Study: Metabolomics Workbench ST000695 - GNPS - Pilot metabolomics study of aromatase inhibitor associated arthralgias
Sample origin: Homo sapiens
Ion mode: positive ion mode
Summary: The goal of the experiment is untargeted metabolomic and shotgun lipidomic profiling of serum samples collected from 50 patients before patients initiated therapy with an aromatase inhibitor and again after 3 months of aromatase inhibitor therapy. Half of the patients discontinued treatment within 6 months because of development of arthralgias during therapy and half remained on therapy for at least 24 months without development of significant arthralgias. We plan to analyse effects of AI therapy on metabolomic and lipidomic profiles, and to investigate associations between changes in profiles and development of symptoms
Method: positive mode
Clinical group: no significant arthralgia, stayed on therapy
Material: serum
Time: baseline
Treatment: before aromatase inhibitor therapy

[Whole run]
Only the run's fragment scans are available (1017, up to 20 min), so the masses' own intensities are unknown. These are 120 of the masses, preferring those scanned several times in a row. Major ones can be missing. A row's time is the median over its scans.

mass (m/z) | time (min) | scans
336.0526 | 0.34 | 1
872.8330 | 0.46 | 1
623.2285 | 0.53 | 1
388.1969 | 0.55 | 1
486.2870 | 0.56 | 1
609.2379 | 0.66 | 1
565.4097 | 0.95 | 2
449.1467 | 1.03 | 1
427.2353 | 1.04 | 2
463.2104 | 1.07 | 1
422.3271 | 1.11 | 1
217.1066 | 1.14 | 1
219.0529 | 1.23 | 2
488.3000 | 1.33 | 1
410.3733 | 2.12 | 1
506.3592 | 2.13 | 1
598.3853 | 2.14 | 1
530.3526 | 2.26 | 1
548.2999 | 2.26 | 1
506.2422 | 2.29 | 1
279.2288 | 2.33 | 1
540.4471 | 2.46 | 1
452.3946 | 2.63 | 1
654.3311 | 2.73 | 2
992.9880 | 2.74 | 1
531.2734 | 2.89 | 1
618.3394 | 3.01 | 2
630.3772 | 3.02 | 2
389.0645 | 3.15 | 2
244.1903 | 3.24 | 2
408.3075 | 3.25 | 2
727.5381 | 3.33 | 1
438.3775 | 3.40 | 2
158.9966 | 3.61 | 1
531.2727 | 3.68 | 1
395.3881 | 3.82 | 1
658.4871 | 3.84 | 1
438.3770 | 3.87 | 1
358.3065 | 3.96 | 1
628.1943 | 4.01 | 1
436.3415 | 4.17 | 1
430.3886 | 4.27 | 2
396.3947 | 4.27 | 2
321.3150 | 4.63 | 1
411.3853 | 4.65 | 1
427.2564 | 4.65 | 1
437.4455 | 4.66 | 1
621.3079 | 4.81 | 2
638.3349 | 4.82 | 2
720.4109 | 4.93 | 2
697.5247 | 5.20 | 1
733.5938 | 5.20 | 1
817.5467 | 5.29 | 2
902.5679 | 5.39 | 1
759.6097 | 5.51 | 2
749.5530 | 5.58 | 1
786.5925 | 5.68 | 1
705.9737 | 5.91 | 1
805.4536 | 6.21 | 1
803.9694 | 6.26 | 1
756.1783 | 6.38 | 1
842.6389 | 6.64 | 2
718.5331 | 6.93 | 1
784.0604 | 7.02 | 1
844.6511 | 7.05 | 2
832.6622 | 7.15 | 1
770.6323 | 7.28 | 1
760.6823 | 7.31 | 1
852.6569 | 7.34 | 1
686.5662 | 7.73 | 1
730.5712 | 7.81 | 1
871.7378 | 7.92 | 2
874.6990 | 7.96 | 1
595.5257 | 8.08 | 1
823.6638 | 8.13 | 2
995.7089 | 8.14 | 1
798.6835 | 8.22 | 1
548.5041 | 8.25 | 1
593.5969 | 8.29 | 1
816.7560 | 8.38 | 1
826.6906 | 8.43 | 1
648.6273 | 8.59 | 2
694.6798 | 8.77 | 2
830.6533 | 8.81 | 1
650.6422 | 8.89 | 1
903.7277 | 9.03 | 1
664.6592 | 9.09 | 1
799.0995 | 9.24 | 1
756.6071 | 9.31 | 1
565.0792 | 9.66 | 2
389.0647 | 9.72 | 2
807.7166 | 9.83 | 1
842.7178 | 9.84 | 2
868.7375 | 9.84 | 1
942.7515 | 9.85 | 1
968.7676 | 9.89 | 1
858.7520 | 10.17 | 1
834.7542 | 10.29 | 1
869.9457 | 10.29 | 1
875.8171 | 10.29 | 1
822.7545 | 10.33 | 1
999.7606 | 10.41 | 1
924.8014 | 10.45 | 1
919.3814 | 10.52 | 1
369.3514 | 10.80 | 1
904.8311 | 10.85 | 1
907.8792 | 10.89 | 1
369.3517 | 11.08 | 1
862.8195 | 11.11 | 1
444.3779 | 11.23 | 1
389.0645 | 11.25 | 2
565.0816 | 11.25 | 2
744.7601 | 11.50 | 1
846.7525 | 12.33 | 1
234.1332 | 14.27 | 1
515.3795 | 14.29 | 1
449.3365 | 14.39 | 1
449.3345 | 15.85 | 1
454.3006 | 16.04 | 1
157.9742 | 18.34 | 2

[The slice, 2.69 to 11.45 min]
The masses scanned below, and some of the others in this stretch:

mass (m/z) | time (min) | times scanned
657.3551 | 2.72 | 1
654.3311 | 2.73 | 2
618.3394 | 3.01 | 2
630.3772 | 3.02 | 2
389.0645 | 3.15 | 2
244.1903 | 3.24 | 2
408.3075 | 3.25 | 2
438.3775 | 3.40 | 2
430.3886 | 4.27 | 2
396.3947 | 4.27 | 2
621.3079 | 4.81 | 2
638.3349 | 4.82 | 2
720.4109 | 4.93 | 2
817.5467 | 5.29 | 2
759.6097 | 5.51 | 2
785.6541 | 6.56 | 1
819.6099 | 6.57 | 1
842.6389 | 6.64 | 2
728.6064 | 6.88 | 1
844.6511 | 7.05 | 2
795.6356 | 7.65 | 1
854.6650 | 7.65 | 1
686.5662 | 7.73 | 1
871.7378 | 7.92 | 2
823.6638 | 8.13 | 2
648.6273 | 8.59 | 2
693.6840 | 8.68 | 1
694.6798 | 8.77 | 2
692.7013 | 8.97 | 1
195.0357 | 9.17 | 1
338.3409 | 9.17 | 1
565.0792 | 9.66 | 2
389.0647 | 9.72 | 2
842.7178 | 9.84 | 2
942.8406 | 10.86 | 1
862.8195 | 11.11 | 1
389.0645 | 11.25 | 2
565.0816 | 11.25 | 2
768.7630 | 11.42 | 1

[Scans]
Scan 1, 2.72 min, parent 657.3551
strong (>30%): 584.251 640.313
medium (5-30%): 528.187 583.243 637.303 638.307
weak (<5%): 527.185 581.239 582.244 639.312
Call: Candidate ion formulas, none certain: C37H54O8P+, score 0.11. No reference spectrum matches.

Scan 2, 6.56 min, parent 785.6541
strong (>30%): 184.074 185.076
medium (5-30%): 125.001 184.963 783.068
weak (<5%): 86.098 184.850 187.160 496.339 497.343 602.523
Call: [M+H]+ of SM 40:2;O2, C45H89N2O6P (rule-based lipid annotation).
Peaks: 125.001 C2H6O4P+; 184.074 C5H15NO4P+

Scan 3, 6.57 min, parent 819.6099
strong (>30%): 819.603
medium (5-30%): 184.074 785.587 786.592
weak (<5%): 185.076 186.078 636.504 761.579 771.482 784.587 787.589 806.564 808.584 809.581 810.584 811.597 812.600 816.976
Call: Ion formula probably C48H85NO7P+. The selected precursor is its M+1 isotope peak.

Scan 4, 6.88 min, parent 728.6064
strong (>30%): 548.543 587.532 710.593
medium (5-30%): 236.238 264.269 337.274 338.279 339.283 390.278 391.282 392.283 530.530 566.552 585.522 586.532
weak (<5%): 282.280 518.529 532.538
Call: Ion formula probably C42H82NO8+.
Peaks: 236.238 C16H30N+; 264.269 C18H34N+; 337.274 C21H37O3+; 392.283 C23H38NO4+; 530.530 C36H68NO+; 548.543 C36H70NO2+; 566.552 C36H72NO3+; 585.522 C39H69O3+; 710.593 C42H80NO7+ (loss of H2O)

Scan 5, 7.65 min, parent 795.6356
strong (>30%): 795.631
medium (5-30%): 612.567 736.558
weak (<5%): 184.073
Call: The ion is C44H89N2NaO6P+.

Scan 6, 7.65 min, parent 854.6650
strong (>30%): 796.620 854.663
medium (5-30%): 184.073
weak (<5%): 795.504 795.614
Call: Ion formula probably C49H93NO8P+.
Peaks: 184.073 C5H15NO4P+; 796.620 C46H87NO7P+ (loss of C3H6O); 854.663 C49H93NO8P+ (precursor)

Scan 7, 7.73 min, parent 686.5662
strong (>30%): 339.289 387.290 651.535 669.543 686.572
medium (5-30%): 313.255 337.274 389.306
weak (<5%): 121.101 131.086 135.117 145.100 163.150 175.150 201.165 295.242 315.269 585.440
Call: Likely formula C43H72O5 ([M+NH4]+, ion C43H76NO5+).
Peaks: 295.242 C22H31+; 313.255 C22H33O+; 315.269 C22H35O+; 337.274 C21H37O3+; 339.289 C21H39O3+; 387.290 C25H39O3+; 389.306 C25H41O3+; 651.535 C43H71O4+ (loss of H2O + NH3); 669.543 C43H73O5+ (loss of NH3); 686.572 C43H76NO5+ (precursor)

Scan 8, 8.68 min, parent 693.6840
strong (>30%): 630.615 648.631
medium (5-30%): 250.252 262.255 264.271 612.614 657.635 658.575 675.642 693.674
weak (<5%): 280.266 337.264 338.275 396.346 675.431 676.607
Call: Likely inorganic or metal-containing ion.

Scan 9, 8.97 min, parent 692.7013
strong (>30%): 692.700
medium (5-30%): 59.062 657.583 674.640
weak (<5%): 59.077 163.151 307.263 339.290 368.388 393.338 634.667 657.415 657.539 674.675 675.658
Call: Ion formula probably C44H90N3O2+. Another ion of the same compound would help confirm this.

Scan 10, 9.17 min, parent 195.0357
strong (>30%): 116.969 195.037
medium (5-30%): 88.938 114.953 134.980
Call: Likely inorganic or metal-containing ion.

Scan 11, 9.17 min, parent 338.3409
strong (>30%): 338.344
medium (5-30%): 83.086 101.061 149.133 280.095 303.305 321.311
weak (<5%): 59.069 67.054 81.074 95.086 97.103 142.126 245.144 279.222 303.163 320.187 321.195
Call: The ion is C22H44NO+.

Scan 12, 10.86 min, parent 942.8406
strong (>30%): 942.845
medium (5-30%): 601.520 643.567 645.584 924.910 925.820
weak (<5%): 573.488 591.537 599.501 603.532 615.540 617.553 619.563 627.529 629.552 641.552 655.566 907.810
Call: Likely formula C60H108O6 ([M+NH4]+, ion C60H112NO6+). Likely class: Glycerolipids. This scan alone may not settle the call.
Peaks: 573.488 C37H65O4+; 591.537 C38H71O4+; 599.501 C39H67O4+; 601.520 C39H69O4+; 603.532 C39H71O4+; 615.540 C40H71O4+; 617.553 C40H73O4+; 619.563 C40H75O4+; 629.552 C41H73O4+; 641.552 C42H73O4+; 643.567 C42H75O4+; 645.584 C42H77O4+; 655.566 C43H75O4+; 907.810 C60H107O5+ (loss of H2O + NH3); 925.820 C60H109O6+ (loss of NH3); 942.845 C60H112NO6+ (precursor)

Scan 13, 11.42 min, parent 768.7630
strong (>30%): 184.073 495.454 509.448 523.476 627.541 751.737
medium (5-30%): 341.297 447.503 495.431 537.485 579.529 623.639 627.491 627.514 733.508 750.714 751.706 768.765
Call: Losses from the precursor: NH3 to 751.737. Formula: undetermined. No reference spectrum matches.

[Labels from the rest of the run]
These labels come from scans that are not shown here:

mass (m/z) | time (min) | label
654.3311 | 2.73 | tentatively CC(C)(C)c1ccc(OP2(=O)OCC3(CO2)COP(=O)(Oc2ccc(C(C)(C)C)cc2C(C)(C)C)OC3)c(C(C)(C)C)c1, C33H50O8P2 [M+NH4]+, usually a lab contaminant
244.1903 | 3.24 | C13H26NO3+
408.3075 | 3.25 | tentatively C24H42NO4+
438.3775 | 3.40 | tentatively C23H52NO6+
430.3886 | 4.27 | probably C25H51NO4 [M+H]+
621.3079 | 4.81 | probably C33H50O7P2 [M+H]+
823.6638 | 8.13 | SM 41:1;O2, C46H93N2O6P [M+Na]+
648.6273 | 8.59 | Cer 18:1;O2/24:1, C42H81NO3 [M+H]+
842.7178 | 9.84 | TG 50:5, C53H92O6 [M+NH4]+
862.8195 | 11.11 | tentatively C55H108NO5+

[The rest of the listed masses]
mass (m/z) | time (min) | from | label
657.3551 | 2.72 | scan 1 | unknown
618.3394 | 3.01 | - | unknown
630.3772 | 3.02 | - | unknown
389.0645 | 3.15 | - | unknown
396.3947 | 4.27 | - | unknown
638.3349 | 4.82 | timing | probably [M+NH4]+ of the molecule that gives 621.3079 (C33H50O7P2)
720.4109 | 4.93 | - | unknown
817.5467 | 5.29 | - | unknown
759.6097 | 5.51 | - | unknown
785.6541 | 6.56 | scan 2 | SM 40:2;O2, C45H89N2O6P [M+H]+
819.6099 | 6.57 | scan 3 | perhaps an isotope peak of C48H85NO7P+
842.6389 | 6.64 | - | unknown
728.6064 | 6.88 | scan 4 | tentatively C42H82NO8+
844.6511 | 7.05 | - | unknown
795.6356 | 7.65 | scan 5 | probably C44H89N2NaO6P+
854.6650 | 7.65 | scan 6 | tentatively C49H93NO8P+
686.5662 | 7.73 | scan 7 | probably C43H72O5 [M+NH4]+
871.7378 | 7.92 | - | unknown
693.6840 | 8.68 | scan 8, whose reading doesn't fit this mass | unknown
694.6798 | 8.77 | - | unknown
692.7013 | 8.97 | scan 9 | tentatively C44H90N3O2+
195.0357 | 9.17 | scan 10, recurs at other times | probably an inorganic or metal-containing ion (perhaps background, or a peak's tail)
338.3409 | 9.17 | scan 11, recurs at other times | probably C22H44NO+ (perhaps background, or a peak's tail)
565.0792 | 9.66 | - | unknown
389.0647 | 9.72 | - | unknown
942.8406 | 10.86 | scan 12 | probably C60H108O6 [M+NH4]+
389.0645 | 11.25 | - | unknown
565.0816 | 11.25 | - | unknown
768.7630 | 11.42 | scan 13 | unknown

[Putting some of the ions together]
- At 4.81 min, 2 masses probably come from one molecule, C33H50O7P2: 621.3079 [M+H]+ and 638.3349 [M+NH4]+.